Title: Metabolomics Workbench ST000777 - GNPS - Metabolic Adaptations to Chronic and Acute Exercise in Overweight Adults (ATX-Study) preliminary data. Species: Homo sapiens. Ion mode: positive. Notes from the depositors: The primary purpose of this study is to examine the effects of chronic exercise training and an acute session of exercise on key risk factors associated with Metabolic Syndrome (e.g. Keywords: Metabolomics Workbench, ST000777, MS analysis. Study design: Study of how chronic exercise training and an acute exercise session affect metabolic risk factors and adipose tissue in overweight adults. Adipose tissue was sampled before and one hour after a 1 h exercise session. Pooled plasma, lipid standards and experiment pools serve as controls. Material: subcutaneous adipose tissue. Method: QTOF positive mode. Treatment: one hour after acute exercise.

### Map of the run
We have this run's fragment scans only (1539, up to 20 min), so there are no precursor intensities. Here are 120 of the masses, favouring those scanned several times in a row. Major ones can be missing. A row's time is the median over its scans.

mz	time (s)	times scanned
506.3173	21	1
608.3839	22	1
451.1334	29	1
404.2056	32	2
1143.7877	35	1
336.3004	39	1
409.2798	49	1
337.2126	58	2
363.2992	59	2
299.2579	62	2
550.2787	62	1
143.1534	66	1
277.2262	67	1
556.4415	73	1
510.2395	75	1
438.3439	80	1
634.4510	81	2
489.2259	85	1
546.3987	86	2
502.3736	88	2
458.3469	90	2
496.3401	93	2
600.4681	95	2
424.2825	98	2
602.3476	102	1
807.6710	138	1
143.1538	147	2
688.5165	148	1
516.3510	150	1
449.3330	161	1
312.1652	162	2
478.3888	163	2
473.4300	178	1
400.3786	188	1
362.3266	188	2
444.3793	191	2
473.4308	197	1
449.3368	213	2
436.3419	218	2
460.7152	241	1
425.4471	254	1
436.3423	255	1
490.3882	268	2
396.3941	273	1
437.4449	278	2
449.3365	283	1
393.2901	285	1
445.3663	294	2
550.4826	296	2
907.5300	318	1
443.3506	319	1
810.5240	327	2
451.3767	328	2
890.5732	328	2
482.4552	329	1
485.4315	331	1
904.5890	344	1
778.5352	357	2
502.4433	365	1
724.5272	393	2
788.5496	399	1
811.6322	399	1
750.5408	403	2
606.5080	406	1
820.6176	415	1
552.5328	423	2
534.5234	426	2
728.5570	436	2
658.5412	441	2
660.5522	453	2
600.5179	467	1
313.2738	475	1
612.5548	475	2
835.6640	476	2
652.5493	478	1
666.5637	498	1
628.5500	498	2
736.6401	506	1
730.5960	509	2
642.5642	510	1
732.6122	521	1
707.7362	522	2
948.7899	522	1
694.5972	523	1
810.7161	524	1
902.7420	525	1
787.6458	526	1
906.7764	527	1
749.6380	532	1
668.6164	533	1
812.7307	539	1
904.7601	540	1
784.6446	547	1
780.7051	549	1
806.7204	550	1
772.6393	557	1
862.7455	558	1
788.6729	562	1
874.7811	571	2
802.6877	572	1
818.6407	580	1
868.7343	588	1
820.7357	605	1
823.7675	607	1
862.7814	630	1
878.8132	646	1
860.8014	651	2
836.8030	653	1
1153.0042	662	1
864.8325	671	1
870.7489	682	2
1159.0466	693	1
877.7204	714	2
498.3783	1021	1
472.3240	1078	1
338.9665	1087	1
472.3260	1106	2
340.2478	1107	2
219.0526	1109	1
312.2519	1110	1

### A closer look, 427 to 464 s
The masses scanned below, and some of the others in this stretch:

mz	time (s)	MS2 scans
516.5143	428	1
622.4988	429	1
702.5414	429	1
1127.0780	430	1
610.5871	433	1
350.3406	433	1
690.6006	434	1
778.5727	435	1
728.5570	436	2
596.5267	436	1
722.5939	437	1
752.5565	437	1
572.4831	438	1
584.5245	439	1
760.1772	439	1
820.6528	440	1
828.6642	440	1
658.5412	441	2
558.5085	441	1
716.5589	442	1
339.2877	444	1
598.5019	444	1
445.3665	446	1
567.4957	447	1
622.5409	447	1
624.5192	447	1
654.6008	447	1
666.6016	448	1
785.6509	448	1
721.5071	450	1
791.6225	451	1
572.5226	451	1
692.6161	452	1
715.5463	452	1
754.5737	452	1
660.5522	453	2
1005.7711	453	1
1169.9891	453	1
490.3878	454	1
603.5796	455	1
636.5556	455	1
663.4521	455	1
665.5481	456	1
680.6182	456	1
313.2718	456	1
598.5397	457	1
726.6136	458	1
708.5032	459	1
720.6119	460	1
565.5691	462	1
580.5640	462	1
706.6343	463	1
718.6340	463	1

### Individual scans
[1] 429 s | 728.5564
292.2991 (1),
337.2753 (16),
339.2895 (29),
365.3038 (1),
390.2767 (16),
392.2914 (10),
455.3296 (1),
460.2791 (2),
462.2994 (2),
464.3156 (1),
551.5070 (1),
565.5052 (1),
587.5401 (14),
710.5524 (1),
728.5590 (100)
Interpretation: Likely formula C41H78NO7P ([M+H]+, ion C41H79NO7P+). Estimated probability 0.99. Likely class: Glycerophospholipids.
Peak assignments: 728.5590 C41H79NO7P+ (precursor); 587.5401 C39H71O3+; 462.2994 C23H45NO6P+; 392.2914 C20H43NO4P+; 390.2767 C20H41NO4P+; 339.2895 C21H39O3+; 337.2753 C21H37O3+

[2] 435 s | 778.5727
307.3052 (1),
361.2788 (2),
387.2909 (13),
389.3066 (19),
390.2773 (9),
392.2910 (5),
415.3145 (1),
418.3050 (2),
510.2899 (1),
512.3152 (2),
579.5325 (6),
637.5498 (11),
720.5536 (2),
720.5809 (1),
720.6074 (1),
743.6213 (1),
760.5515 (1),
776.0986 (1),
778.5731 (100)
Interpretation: Likely formula C45H80NO7P ([M+H]+, ion C45H81NO7P+). Estimated probability 0.95. Likely class: Glycerophospholipids.
Peak assignments: 778.5731 C45H81NO7P+ (precursor); 579.5325 C37H71O4+; 512.3152 C27H47NO6P+; 392.2910 C20H43NO4P+; 389.3066 C25H41O3+; 387.2909 C25H39O3+

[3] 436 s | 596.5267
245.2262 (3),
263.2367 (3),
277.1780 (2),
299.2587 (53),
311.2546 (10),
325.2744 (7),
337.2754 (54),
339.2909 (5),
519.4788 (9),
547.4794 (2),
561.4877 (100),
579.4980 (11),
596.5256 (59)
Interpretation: Tentative composition C36H70NO5+.
Peak assignments: 596.5256 C36H70NO5+ (precursor); 579.4980 C36H67O5+ loss of NH3; 561.4877 C36H65O4+ loss of H2O + NH3; 519.4788 C34H63O3+ loss of C2H7NO2; 339.2909 C21H39O3+; 337.2754 C21H37O3+; 325.2744 C20H37O3+; 299.2587 C18H35O3+

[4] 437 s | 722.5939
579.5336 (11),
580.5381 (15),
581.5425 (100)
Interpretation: Tentative composition C40H83NO7P+. What was isolated is the M+2 isotope of that ion. Estimated probability 0.50.

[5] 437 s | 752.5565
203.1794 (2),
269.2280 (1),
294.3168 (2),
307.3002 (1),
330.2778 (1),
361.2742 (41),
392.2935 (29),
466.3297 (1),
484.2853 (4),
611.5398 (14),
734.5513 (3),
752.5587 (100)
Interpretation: [M+H]+ of PE O-38:5, C43H78NO7P. Estimated probability 0.99.
Peak assignments: 752.5587 C43H79NO7P+ (precursor); 734.5513 C43H77NO6P+ loss of H2O; 611.5398 C41H71O3+; 361.2742 C23H37O3+; 294.3168 C20H40N+; 203.1794 C15H23+

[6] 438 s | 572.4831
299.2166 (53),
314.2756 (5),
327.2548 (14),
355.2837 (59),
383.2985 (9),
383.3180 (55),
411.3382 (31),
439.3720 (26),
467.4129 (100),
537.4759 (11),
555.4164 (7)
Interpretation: Level 4: C33H66NO6+.
Peak assignments: 467.4129 C32H53NO+•; 355.2837 C21H39O4+; 327.2548 C19H35O4+

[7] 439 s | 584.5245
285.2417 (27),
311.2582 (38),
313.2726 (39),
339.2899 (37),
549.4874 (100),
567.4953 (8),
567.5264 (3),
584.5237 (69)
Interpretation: [M+NH4]+ of DG 32:1, C35H66O5 (rule-based lipid annotation). Sum composition; the individual chains are not resolved.
Peak assignments: 584.5237 C35H70NO5+ (precursor); 549.4874 C35H65O4+ loss of H2O + NH3; 339.2899 C21H39O3+; 313.2726 C19H37O3+; 311.2582 C19H35O3+; 285.2417 C17H33O3+

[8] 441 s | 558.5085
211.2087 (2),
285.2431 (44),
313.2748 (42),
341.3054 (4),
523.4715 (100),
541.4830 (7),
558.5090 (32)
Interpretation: DG 14:0_16:0, C33H64O5, [M+NH4]+; diacylglycerol by its class-specific fragments.
Peak assignments: 558.5090 C33H68NO5+ (precursor); 541.4830 C33H65O5+ loss of NH3; 523.4715 C33H63O4+ loss of H2O + NH3; 313.2748 C19H37O3+; 285.2431 C17H33O3+

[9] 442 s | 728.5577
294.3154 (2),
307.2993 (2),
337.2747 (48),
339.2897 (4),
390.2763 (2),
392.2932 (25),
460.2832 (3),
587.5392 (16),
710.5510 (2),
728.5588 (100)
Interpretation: A weak lead: PE O-36:3, C41H78NO7P, [M+H]+. Estimated probability 0.52.
Peak assignments: 728.5588 C41H79NO7P+ (precursor); 587.5392 C39H71O3+; 460.2832 C23H43NO6P+; 390.2763 C20H41NO4P+; 339.2897 C21H39O3+; 337.2747 C21H37O3+; 294.3154 C20H40N+

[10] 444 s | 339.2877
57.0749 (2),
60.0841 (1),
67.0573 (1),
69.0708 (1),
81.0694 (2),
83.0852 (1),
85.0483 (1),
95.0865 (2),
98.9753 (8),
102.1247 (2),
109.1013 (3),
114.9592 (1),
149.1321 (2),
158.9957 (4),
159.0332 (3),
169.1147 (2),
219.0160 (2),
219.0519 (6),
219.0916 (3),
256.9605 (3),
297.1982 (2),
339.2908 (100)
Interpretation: By mass alone: 149.1321 C11H17+, 109.1013 C8H13+, 83.0852 C6H11+, 81.0694 C6H9+.

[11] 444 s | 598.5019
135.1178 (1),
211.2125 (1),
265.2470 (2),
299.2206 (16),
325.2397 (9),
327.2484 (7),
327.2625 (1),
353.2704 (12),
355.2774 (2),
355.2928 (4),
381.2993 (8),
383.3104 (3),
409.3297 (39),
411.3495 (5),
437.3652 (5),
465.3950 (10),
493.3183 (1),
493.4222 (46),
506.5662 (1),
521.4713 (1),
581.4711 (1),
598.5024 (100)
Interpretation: triacylglycerol; TG 32:1; C35H64O6; [M+NH4]+. Sum composition; the individual chains are not resolved.
Peak assignments: 598.5024 C35H68NO6+ (precursor); 465.3950 C29H53O4+; 409.3297 C25H45O4+; 381.2993 C23H41O4+; 353.2704 C21H37O4+; 325.2397 C22H31NO+•; 299.2206 C17H31O4+

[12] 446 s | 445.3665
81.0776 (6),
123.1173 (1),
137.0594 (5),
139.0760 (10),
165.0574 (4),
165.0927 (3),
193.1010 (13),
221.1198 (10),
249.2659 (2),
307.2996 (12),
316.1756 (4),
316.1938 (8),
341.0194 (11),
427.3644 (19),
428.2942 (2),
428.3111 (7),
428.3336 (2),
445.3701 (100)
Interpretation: By mass alone: 139.0760 C8H11O2+, 123.1173 C9H15+.

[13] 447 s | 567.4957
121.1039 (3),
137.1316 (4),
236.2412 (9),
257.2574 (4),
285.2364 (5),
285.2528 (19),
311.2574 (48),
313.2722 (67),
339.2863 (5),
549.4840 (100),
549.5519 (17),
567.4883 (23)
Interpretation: Ion formula C35H67O5+; adduct and structure open. This scan alone may not settle the call.

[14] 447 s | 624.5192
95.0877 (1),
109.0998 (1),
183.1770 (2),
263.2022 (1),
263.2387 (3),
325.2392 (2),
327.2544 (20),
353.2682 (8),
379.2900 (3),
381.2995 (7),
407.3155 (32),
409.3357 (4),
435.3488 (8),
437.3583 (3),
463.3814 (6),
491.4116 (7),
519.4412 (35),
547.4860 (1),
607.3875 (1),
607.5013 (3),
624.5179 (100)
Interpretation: [M+NH4]+ of TG 34:2, C37H66O6 (rule-based lipid annotation). Only the total of carbons and double bonds is known.
Peak assignments: 624.5179 C37H70NO6+ (precursor); 519.4412 C33H59O4+; 491.4116 C31H55O4+; 435.3488 C27H47O4+; 407.3155 C25H43O4+; 381.2995 C23H41O4+; 353.2682 C21H37O4+; 327.2544 C19H35O4+

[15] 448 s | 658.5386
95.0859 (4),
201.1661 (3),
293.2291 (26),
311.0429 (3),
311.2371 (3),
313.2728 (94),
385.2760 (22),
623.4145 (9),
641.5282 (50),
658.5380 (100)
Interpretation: Likely formula C41H68O5 ([M+NH4]+, ion C41H72NO5+).

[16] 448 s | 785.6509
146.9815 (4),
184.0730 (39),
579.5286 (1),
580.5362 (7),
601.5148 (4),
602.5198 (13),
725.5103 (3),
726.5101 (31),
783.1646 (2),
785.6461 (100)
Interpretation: Tentative composition C45H90N2O6P+. This ion alone may not settle the call.

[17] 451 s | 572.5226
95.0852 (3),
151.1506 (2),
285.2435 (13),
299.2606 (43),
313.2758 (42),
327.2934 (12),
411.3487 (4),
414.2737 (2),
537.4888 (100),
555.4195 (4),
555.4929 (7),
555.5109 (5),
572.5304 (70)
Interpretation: Formula only (level 4): ion C34H70NO5+; adduct uncertain.
Peak assignments: 572.5304 C34H70NO5+ (precursor); 537.4888 C34H65O4+ loss of H2O + NH3; 313.2758 C22H35N+•; 299.2606 C21H33N+•; 285.2435 C17H33O3+

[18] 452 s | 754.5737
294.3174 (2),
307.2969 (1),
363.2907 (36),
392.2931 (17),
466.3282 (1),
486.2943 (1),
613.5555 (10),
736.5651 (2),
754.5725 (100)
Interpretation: A weak lead: PE O-38:4, C43H80NO7P, [M+H]+. Estimated probability 0.60.
Peak assignments: 754.5725 C43H81NO7P+ (precursor); 736.5651 C43H79NO6P+ loss of H2O; 613.5555 C41H73O3+; 466.3282 C23H49NO6P+; 363.2907 C23H39O3+

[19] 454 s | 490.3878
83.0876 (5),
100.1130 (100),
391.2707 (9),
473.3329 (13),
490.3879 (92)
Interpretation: Likely formula C30H51NO4 ([M+H]+, ion C30H52NO4+). Estimated probability 0.74. Likely class: Steroids and steroid derivatives. This scan alone may not settle the call.
Peak assignments: 490.3879 C30H52NO4+ (precursor); 100.1130 C6H14N+

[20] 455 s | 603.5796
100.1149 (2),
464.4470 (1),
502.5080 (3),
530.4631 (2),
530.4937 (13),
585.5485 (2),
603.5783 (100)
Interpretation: Candidate ion formulas, none certain: C39H75N2O2+, score 0.58. Top candidate: [M+H]+ of C39H74N2O2. Under C39H75N2O2+: fragment formulas: 530.4937 C35H64NO2+, 464.4470 C30H58NO2+.

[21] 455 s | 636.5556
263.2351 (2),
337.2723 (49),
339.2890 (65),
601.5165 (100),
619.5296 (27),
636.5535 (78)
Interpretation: DG 18:1_18:2, C39H70O5, [M+NH4]+; diacylglycerol by its class-specific fragments. Chain lengths come from the fragments; sn-positions and double-bond positions are open.
Peak assignments: 636.5535 C39H74NO5+ (precursor); 619.5296 C39H71O5+ loss of NH3; 601.5165 C39H69O4+ loss of H2O + NH3; 339.2890 C21H39O3+; 337.2723 C21H37O3+

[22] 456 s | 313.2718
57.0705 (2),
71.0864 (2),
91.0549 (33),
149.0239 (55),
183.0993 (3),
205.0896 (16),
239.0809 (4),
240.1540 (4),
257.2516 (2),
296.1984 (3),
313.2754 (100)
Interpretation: Ion formula C19H37O3+; adduct and structure open.

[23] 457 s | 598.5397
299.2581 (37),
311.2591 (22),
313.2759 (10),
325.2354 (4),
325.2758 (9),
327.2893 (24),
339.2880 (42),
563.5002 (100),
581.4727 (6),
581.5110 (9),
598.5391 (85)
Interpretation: DG 33:1, C36H68O5, [M+NH4]+; diacylglycerol by its class-specific fragments. Sum composition; the individual chains are not resolved.
Peak assignments: 598.5391 C36H72NO5+ (precursor); 339.2880 C21H39O3+; 327.2893 C20H39O3+; 313.2759 C22H35N+•; 311.2591 C19H35O3+; 299.2581 C18H35O3+

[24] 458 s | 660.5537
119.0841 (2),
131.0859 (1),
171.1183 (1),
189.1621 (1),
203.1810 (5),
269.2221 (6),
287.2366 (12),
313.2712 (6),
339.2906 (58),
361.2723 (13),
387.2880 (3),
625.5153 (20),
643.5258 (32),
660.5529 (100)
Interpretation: Tentative composition C39H75NNaO5+. This ion alone may not settle the call. Estimated probability 0.84.
Peak assignments: 660.5529 C39H75NNaO5+ (precursor); 643.5258 C39H72NaO5+ loss of NH3; 387.2880 C23H40NaO3+; 339.2906 C21H39O3+; 287.2366 C20H31O+

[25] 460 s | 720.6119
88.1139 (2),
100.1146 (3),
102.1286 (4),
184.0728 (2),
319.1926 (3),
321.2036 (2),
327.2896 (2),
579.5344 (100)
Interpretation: Candidate ion formulas, none certain: C44H82NO6+, score 0.70. Top candidate: [M+NH4]+ of C44H78O6.

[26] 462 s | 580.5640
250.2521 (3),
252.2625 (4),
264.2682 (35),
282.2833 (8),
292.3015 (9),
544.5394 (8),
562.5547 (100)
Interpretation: A weak lead: Cer 37:1;O2, C37H73NO3, [M+H]+. Estimated probability 0.70.
Peak assignments: 562.5547 C37H72NO2+ loss of H2O; 292.3015 C20H38N+; 264.2682 C18H34N+

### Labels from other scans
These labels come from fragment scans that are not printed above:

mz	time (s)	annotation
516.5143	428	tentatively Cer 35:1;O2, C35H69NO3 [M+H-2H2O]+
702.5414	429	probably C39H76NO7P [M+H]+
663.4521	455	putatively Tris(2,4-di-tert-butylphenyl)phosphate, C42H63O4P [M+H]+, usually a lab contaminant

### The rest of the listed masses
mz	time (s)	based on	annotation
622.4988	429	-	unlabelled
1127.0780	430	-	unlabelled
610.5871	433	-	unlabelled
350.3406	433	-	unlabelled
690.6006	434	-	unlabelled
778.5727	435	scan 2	probably C45H80NO7P [M+H]+
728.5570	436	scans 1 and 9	tentatively PE O-36:3, C41H78NO7P [M+H]+
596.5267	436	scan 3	tentatively C36H70NO5+
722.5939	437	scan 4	perhaps an isotope peak of C40H83NO7P+
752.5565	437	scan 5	PE O-38:5, C43H78NO7P [M+H]+
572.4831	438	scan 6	C33H66NO6+
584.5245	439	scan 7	DG 32:1, C35H66O5 [M+NH4]+
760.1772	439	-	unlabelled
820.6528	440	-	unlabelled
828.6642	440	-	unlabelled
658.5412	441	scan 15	probably C41H68O5 [M+NH4]+
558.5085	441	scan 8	DG 14:0_16:0, C33H64O5 [M+NH4]+
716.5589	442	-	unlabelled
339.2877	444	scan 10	unlabelled
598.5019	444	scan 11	TG 32:1, C35H64O6 [M+NH4]+
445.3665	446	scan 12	unlabelled
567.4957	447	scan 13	probably C35H67O5+
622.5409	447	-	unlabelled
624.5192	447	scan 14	TG 34:2, C37H66O6 [M+NH4]+
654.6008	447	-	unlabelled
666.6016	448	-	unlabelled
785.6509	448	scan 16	tentatively C45H90N2O6P+
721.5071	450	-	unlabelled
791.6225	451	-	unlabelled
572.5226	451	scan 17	C34H70NO5+
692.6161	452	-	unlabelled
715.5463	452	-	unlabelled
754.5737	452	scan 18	tentatively PE O-38:4, C43H80NO7P [M+H]+
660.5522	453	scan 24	tentatively C39H75NNaO5+
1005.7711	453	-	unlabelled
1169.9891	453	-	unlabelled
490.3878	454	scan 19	probably C30H51NO4 [M+H]+
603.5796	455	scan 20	unlabelled
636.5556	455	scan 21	DG 18:1_18:2, C39H70O5 [M+NH4]+
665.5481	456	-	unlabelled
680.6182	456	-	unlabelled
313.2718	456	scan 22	probably C19H37O3+
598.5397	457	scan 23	DG 33:1, C36H68O5 [M+NH4]+
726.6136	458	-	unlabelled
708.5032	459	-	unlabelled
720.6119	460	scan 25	unlabelled
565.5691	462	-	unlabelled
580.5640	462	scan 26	tentatively Cer 37:1;O2, C37H73NO3 [M+H]+
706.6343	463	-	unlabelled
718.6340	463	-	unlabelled